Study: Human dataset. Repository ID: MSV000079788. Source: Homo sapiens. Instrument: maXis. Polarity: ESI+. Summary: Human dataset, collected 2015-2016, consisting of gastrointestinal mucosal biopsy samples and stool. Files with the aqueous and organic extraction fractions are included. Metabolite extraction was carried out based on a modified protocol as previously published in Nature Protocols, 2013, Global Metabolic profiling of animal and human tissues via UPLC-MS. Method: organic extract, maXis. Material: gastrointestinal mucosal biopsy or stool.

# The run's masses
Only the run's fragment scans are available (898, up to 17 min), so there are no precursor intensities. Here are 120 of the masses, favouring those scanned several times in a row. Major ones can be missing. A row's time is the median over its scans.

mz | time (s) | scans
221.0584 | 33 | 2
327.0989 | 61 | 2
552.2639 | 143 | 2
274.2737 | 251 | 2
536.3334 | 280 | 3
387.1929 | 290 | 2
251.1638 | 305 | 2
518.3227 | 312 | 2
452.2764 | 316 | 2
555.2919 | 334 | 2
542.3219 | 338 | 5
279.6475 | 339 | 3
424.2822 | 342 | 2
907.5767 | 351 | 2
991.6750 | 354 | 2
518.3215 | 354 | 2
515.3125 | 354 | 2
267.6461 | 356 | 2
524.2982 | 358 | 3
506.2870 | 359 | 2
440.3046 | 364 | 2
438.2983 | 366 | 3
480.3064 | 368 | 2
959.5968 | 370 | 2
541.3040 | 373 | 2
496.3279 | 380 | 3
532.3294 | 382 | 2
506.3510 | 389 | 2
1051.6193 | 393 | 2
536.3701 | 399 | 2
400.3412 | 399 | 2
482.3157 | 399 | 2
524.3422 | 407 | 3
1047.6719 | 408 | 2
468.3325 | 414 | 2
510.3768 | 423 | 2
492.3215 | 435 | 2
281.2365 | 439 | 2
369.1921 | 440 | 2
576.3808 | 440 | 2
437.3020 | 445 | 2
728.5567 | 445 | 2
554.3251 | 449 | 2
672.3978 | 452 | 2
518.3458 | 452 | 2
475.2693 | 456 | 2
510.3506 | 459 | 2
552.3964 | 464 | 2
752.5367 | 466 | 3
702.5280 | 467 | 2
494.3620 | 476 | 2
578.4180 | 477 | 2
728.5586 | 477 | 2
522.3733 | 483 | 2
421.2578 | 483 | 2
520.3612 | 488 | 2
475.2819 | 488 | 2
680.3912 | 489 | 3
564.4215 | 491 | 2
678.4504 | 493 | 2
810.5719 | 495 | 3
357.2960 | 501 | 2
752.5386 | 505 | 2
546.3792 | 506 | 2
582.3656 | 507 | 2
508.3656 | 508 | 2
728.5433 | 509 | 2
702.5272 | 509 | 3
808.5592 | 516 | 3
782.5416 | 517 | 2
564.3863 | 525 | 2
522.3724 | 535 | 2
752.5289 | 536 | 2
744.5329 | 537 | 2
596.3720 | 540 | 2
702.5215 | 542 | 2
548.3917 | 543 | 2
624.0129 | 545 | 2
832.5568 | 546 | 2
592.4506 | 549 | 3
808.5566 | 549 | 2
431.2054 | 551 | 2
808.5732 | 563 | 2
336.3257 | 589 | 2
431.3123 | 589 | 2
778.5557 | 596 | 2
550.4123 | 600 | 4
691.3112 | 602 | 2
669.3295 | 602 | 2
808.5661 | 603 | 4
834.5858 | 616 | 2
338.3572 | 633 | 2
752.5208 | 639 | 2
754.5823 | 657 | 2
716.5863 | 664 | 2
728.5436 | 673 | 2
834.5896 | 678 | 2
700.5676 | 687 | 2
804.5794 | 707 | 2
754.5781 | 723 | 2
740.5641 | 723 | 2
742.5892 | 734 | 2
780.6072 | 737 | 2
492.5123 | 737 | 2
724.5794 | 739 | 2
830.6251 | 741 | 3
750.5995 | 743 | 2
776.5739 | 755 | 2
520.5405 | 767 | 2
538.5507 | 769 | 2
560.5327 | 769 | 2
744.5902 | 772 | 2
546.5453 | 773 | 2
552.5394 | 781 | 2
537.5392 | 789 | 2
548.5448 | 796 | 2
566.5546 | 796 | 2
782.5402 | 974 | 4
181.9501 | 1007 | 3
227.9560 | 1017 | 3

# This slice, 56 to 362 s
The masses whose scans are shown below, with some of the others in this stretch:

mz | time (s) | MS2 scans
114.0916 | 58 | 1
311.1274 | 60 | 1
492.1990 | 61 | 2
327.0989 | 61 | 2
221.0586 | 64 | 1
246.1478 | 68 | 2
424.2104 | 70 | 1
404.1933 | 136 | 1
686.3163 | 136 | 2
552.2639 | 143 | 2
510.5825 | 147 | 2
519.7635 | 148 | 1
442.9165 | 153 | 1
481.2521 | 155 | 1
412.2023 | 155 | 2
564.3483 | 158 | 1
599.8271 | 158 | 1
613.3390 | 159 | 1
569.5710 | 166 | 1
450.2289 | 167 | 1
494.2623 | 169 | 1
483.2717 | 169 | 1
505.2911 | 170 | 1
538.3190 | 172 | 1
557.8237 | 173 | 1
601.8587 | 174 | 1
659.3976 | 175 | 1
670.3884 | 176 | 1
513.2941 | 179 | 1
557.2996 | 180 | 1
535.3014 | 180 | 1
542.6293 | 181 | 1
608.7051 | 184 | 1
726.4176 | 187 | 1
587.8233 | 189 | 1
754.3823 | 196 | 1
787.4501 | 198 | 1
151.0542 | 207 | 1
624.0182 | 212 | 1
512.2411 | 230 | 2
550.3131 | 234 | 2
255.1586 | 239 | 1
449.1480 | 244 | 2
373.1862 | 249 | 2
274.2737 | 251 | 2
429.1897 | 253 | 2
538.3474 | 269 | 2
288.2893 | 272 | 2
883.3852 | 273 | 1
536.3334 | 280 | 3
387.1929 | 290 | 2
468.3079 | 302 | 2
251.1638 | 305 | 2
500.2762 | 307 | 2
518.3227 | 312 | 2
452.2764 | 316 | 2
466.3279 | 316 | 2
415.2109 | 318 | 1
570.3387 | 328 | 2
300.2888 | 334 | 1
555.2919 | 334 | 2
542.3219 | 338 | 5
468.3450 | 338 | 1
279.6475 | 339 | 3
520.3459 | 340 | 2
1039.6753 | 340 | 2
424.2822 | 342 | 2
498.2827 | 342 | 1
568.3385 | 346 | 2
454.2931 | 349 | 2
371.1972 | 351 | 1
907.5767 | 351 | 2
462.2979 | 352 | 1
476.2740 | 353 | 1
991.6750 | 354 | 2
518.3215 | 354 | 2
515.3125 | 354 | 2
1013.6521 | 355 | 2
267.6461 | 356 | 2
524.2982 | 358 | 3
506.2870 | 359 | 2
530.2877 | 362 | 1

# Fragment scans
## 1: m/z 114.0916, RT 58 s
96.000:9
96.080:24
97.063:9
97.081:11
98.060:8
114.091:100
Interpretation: Ion C6H12NO+, likely [M+H]+ of C6H11NO; structure open. Confidence 0.94.
Structure candidates for C6H11NO [M+H]+, most likely first:
0.27 Caprolactam, OC1=NCCCCC1
0.05 6-aminocyclohex-3-en-1-ol, NC1CC=CCC1O
0.68 other
Fragment ions:
114.091 = C6H12NO+ precursor
98.060 = C5H8NO+ (CH4 lost)
96.080 = C6H10N+ (H2O lost)

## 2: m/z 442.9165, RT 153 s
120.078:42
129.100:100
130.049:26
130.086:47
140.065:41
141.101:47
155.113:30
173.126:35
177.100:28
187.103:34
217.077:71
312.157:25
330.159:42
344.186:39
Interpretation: Low-mass fragments fit 130.049 C5H8NO3+. Formula: undetermined. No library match.

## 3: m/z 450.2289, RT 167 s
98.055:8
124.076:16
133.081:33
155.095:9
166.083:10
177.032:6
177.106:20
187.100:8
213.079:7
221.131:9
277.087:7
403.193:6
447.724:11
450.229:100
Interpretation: Low-mass fragments fit 124.076 C7H10NO+. Formula: undetermined. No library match.

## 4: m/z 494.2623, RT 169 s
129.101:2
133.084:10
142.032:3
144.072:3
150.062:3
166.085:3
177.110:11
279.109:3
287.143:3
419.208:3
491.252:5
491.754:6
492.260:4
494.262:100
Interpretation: Tentative composition C26H37N3NaO5+. This ion alone may not settle the call. Confidence 0.68.
Fragment ions:
279.109 = C15H16N2NaO2+
166.085 = C9H12NO2+
129.101 = C6H13N2O+

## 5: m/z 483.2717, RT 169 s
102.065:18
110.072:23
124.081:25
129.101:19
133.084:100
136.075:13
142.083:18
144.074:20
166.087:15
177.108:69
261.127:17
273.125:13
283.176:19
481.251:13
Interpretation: Low-mass fragments fit 166.087 C9H12NO2+, 102.065 C3H8N3O+. Formula: undetermined. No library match.

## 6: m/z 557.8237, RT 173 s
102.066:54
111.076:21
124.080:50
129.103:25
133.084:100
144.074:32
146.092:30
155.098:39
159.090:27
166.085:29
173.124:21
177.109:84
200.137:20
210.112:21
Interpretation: Low-mass fragments fit 129.103 C6H13N2O+. Formula: undetermined. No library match.

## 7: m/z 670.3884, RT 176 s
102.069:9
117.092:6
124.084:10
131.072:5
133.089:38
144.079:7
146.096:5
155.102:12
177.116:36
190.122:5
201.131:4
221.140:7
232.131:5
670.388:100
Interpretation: Low-mass fragments fit 146.096 C10H12N+, 117.092 C6H13O2+. Formula: undetermined. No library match.

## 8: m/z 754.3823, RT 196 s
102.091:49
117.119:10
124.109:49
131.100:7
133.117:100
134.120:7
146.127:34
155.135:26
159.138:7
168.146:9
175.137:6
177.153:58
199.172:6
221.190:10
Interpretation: Low-mass fragments fit 159.138 C9H19O2+, 146.127 C6H16N3O+. Formula: undetermined. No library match.

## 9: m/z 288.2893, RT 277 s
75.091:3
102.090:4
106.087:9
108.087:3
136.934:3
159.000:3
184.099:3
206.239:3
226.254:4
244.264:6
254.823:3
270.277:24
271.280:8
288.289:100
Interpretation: Ion formula C17H38NO2+; adduct and structure open. Confidence 0.99.
Structure candidates for C17H34O2 [M+NH4]+, most likely first:
0.28 Methyl hexadecanoate, CCCCCCCCCCCCCCCC(=O)OC
0.05 FA 17:0, CCCCCCCCCCCCCCCCC(=O)O
0.67 other
Fragment ions:
288.289 = C17H38NO2+ precursor
270.277 = C17H36NO+ (H2O lost)
244.264 = C15H34NO+ (C2H4O lost)
106.087 = C4H12NO2+
102.090 = C5H12NO+

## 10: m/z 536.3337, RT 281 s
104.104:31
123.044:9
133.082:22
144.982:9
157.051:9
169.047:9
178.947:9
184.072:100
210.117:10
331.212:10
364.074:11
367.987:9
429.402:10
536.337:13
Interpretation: Tentative composition C26H51NO8P+. Confidence 0.54.
Fragment ions:
536.337 = C26H51NO8P+ precursor
123.044 = C7H7O2+

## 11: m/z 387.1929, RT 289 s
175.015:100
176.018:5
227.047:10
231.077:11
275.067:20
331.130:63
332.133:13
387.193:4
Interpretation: Tentative composition C19H32O6P+. Confidence 0.66.
Structure candidates for C19H31O6P [M+H]+, most likely first:
0.18 CC(C)(C)c1ccc(OP2(=O)OCC(CO)(CO)CO2)c(C(C)(C)C)c1 (in silico)
0.82 other
Fragment ions:
387.193 = C19H32O6P+ precursor
331.130 = C15H24O6P+ (C4H8 lost)
275.067 = C11H16O6P+
231.077 = C10H16O4P+
227.047 = C10H12O4P+
175.015 = C6H8O4P+

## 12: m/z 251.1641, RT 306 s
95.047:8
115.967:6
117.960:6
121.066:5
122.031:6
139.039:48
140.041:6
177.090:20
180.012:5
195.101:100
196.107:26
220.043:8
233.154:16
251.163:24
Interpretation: Ion C15H23O3+, likely [M+H]+ of C15H22O3; structure open. A better scan would help confirm this. Confidence 0.71.
Structure candidates for C15H22O3 [M+H]+, most likely first:
0.23 Octylparaben, CCCCCCCCOC(=O)c1ccc(O)cc1
0.77 other
Fragment ions:
251.163 = C15H23O3+ precursor
195.101 = C11H15O3+ (C4H8 lost)
177.090 = C11H13O2+ (C4H10O lost)
139.039 = C7H7O3+

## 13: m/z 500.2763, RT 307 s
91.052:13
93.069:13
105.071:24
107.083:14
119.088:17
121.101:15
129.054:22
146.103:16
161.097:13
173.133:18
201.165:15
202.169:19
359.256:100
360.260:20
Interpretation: Tentative composition C25H43NO7P+. A better scan would help confirm this. Confidence 0.78.
Fragment ions:
359.256 = C23H35O3+
173.133 = C13H17+
129.054 = C6H9O3+
121.101 = C9H13+
93.069 = C7H9+

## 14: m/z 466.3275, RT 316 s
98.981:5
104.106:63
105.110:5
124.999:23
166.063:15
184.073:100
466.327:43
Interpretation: Tentatively the lipid LPC O-15:1 (C23H48NO6P, [M+H]+). Confidence 0.80.
Fragment ions:
466.327 = C23H49NO6P+ precursor
166.063 = C5H13NO3P+
124.999 = C2H6O4P+
104.106 = C5H14NO+

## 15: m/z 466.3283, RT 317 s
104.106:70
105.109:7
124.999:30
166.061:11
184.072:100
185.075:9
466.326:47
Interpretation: Tentatively the lipid LPC O-15:1 (C23H48NO6P, [M+H]+). Confidence 0.80.
Fragment ions:
466.326 = C23H49NO6P+ precursor
166.061 = C5H13NO3P+
124.999 = C2H6O4P+
104.106 = C5H14NO+

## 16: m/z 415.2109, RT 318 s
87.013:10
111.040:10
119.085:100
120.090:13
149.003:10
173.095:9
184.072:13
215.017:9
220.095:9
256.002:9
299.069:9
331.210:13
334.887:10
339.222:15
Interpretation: Ion formula C24H31O6+; adduct and structure open. Confidence 0.93.
Fragment ions:
173.095 = C12H13O+
119.085 = C9H11+

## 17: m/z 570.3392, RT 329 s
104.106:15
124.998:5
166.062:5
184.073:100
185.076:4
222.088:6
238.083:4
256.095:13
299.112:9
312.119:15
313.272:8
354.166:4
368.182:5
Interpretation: Low-mass fragments fit 104.106 C5H14NO+. Commonly read as 104.106 (choline), though other structures fit. Tentative formulas, best first: C31H49NNaO7+, score 0.10. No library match.

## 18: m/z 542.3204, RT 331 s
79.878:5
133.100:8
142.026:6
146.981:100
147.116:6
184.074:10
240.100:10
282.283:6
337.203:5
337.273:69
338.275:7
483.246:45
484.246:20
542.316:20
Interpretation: Ion C26H50NNaO7P+, likely [M+Na]+ of C26H50NO7P; structure open. Confidence 0.94.
Fragment ions:
542.316 = C26H50NNaO7P+ precursor
483.246 = C23H41NaO7P+ (C3H9N lost)
337.273 = C21H37O3+
240.100 = C15H14NO2+
147.116 = C11H15+
146.981 = C2H5NaO4P+
133.100 = C10H13+

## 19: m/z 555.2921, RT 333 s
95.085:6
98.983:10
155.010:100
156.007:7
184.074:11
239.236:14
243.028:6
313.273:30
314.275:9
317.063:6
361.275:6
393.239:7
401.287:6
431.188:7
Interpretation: Tentatively the lipid LPI 16:0 (C25H49O12P, [M+H-H2O]+). Confidence 0.62.
Fragment ions:
401.287 = C22H41O6+
393.239 = C19H38O6P+
317.063 = C9H18O10P+
313.273 = C19H37O3+
243.028 = C13H7O5+
239.236 = C16H31O+
155.010 = C3H8O5P+
98.983 = H4O4P+
95.085 = C7H11+

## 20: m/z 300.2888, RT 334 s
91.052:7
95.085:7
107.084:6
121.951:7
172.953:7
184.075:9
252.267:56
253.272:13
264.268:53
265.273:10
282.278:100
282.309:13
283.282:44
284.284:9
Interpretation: Ion formula C18H38NO2+; adduct and structure open. Confidence 1.00.
Fragment ions:
282.278 = C18H36NO+ (H2O lost)
264.268 = C18H34N+ (2 H2O lost)
252.267 = C17H34N+ (CH4O2 lost)
107.084 = C8H11+
95.085 = C7H11+

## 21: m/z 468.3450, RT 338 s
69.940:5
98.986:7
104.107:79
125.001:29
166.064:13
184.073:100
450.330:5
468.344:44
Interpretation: Tentatively the lipid LPC O-15:0 (C23H50NO6P, [M+H]+). Confidence 0.58.
Fragment ions:
468.344 = C23H51NO6P+ precursor
450.330 = C23H49NO5P+ (H2O lost)
104.107 = C5H14NO+

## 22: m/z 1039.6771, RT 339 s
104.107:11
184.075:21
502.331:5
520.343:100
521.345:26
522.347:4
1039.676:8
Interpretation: Elutes with scan 18, and together they fit one molecule, C26H50NO7P, as [M+Na]+ there and [2M+H]+ here. So this ion is probably C52H101N2O14P2+.

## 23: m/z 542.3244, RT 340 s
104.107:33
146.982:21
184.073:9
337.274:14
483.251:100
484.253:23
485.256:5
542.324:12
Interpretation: Ion formula C26H50NNaO7P+; adduct and structure open.

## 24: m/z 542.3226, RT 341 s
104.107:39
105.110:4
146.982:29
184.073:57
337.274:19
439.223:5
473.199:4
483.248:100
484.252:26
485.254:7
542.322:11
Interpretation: Ion C26H50NNaO7P+, likely [M+Na]+ of C26H50NO7P; structure open. Confidence 0.97. Class: Glycerophospholipids.
Fragment ions:
542.322 = C26H50NNaO7P+ precursor
483.248 = C23H41NaO7P+ (C3H9N lost)
337.274 = C21H37O3+
146.982 = C2H5NaO4P+
104.107 = C5H14NO+

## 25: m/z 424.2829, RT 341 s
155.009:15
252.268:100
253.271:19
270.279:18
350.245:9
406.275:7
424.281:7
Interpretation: Ion C20H43NO6P+, likely [M+H]+ of C20H42NO6P; structure open. Confidence 0.86.
Fragment ions:
424.281 = C20H43NO6P+ precursor
350.245 = C17H37NO4P+ (C3H6O2 lost)
270.279 = C17H36NO+
252.268 = C17H34N+
155.009 = C3H8O5P+

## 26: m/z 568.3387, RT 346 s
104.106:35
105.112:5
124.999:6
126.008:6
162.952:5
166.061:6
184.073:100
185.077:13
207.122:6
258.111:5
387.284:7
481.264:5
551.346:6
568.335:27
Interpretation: Tentatively the lipid LPC 22:6 (C30H50NO7P, [M+H]+). Confidence 0.66.
Fragment ions:
568.335 = C30H51NO7P+ precursor
166.061 = C5H13NO3P+
124.999 = C2H6O4P+
104.106 = C5H14NO+

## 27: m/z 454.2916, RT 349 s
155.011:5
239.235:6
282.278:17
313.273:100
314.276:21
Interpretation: Fragments are those of a lysophosphatidylethanolamine. Mass fits LPE 16:0, C21H44NO7P, as [M+H]+.
Fragment ions:
313.273 = C19H37O3+
282.278 = C18H36NO+
239.235 = C16H31O+
155.011 = C3H8O5P+

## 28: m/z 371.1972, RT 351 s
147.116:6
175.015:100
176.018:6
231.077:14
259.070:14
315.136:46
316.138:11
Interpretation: Ion C19H32O5P+, likely [M+H]+ of C19H31O5P; structure open. Confidence 0.73.
Structure candidates for C19H31O5P [M+H]+, most likely first:
0.15 CC1(CO)COP(=O)(Oc2ccc(C(C)(C)C)cc2C(C)(C)C)OC1 (in silico)
0.85 other
Fragment ions:
315.136 = C15H24O5P+ (C4H8 lost)
231.077 = C10H16O4P+
175.015 = C6H8O4P+
147.116 = C11H15+

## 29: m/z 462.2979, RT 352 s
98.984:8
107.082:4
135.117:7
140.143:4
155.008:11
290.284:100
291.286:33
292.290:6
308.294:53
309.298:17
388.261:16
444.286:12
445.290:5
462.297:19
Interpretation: Probably LPE O-18:3, C23H44NO6P, as [M+H]+. Confidence 0.83.
Fragment ions:
462.297 = C23H45NO6P+ precursor
444.286 = C23H43NO5P+ (H2O lost)
388.261 = C20H39NO4P+ (C3H6O2 lost)
308.294 = C20H38NO+
290.284 = C20H36N+
140.143 = C9H18N+
135.117 = C10H15+
98.984 = H4O4P+

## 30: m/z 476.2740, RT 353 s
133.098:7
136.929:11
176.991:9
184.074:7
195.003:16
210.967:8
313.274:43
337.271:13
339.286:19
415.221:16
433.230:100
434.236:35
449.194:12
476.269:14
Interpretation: Elutes with scan 27, and together they fit one molecule, C21H44NO7P, as [M+H]+ there and [M+Na]+ here. Probably LPE 16:0, C21H44NO7P, as [M+Na]+. Confidence 0.88.
Fragment ions:
476.269 = C21H44NNaO7P+ precursor
433.230 = C19H39NaO7P+ (C2H5N lost)
415.221 = C19H37NaO6P+ (C2H7NO lost)
339.286 = C19H40NaO3+
337.271 = C19H38NaO3+
313.274 = C19H37O3+
195.003 = C3H9NaO6P+
176.991 = C3H7NaO5P+

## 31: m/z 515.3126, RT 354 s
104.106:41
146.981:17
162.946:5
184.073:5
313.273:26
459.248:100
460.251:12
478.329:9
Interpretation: Losses from the precursor: C4H8 to 459.248. Low-mass fragments fit 104.106 C5H14NO+. Commonly read as 104.106 (choline), though other structures fit. Formula: undetermined. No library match.

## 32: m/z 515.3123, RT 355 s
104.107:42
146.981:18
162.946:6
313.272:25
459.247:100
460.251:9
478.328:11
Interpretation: Losses from the precursor: C4H8 to 459.247. Low-mass fragments fit 104.107 C5H14NO+. Commonly read as 104.107 (choline), though other structures fit. Formula: undetermined. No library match.

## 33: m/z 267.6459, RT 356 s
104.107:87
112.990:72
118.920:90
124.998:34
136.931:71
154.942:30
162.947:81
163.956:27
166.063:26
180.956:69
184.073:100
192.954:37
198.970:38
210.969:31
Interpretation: Formula: undetermined. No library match.

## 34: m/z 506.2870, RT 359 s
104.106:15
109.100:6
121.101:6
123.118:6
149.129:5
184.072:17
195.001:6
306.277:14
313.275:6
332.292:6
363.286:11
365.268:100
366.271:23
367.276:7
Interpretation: Ion formula C24H45NO8P+; adduct and structure open. Confidence 0.93. Class: Glycerophospholipids.
Fragment ions:
365.268 = C22H37O4+
363.286 = C23H39O3+
332.292 = C22H38NO+
306.277 = C20H36NO+
121.101 = C9H13+
109.100 = C8H13+
104.106 = C5H14NO+

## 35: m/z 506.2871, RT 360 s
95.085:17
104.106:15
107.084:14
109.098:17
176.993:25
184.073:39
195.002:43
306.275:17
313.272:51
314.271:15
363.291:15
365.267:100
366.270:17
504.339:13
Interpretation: Tentative composition C24H45NO8P+. Confidence 0.79.
Fragment ions:
365.267 = C22H37O4+
313.272 = C19H37O3+
107.084 = C8H11+
104.106 = C5H14NO+
95.085 = C7H11+

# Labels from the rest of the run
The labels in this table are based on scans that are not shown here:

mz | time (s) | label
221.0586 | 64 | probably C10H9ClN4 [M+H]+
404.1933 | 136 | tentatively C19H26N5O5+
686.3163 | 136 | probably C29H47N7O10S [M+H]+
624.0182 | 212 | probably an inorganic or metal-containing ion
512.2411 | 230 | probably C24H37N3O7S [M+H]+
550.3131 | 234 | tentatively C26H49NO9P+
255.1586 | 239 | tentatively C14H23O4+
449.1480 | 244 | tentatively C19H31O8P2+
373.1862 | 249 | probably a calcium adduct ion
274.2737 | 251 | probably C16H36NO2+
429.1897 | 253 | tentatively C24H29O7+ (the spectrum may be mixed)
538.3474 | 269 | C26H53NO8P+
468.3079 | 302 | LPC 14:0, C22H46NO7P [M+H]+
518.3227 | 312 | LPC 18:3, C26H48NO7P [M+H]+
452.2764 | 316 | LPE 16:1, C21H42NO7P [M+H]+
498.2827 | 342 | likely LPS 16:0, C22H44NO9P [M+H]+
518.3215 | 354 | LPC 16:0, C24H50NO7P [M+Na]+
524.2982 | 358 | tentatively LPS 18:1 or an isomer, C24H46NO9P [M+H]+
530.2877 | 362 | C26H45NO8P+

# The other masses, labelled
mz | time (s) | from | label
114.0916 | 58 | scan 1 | probably C6H11NO [M+H]+
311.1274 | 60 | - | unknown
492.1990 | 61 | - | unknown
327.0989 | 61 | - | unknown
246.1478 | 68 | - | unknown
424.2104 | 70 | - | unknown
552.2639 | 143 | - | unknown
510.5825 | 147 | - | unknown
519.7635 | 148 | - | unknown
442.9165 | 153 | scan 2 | unknown
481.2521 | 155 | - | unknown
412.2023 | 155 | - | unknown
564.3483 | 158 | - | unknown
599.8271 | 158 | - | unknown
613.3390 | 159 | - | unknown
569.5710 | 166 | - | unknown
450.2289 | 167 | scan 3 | unknown
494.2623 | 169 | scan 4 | tentatively C26H37N3NaO5+
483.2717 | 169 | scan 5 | unknown
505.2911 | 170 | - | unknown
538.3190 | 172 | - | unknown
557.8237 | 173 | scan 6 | unknown
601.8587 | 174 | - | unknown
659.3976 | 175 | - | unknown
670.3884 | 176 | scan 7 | unknown
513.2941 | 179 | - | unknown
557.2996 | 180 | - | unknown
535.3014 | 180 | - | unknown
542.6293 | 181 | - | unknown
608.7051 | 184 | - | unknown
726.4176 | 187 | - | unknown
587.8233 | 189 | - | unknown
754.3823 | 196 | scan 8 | unknown
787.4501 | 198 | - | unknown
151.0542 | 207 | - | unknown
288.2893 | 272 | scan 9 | C17H38NO2+
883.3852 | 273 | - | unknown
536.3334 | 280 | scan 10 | tentatively C26H51NO8P+
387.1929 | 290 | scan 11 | tentatively C19H32O6P+
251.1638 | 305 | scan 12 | probably C15H22O3 [M+H]+
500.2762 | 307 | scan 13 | tentatively C25H43NO7P+
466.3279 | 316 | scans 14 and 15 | tentatively LPC O-15:1, C23H48NO6P [M+H]+
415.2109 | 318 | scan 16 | C24H31O6+
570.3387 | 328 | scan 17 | unknown
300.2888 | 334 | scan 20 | C18H38NO2+
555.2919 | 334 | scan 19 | tentatively LPI 16:0, C25H49O12P [M+H-H2O]+
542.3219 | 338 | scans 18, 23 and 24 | probably C26H50NO7P [M+Na]+
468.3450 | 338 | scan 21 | tentatively LPC O-15:0, C23H50NO6P [M+H]+
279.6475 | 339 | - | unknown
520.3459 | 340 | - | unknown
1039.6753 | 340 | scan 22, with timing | probably [2M+H]+ of the molecule that gives 542.3219 (C26H50NO7P)
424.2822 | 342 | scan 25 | probably C20H42NO6P [M+H]+
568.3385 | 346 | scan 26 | tentatively LPC 22:6, C30H50NO7P [M+H]+
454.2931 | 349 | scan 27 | LPE 16:0, C21H44NO7P [M+H]+
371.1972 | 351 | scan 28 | probably C19H31O5P [M+H]+
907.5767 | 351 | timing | probably [2M+H]+ of the molecule that gives 454.2931 (LPE 16:0)
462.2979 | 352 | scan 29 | likely LPE O-18:3, C23H44NO6P [M+H]+
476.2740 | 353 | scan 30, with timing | probably [M+Na]+ of the molecule that gives 454.2931 (LPE 16:0)
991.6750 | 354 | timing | probably [2M+H]+ of the molecule that gives 518.3215 (LPC 16:0)
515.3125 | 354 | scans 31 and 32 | unknown
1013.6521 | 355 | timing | probably [2M+Na]+ of the molecule that gives 518.3215 (LPC 16:0)
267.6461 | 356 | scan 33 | unknown
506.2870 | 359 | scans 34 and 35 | C24H45NO8P+

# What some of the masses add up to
- At 338 s, 2 masses probably come from one molecule, C26H50NO7P: 542.3219 [M+Na]+ and 1039.6753 [2M+H]+.
- At 349 s, 3 masses probably come from one molecule, LPE 16:0 (C21H44NO7P): 454.2931 [M+H]+, 476.2740 [M+Na]+ and 907.5767 [2M+H]+.
- At 354 s, 3 masses probably come from one molecule, LPC 16:0 (C24H50NO7P): 518.3215 [M+Na]+, 991.6750 [2M+H]+ and 1013.6521 [2M+Na]+.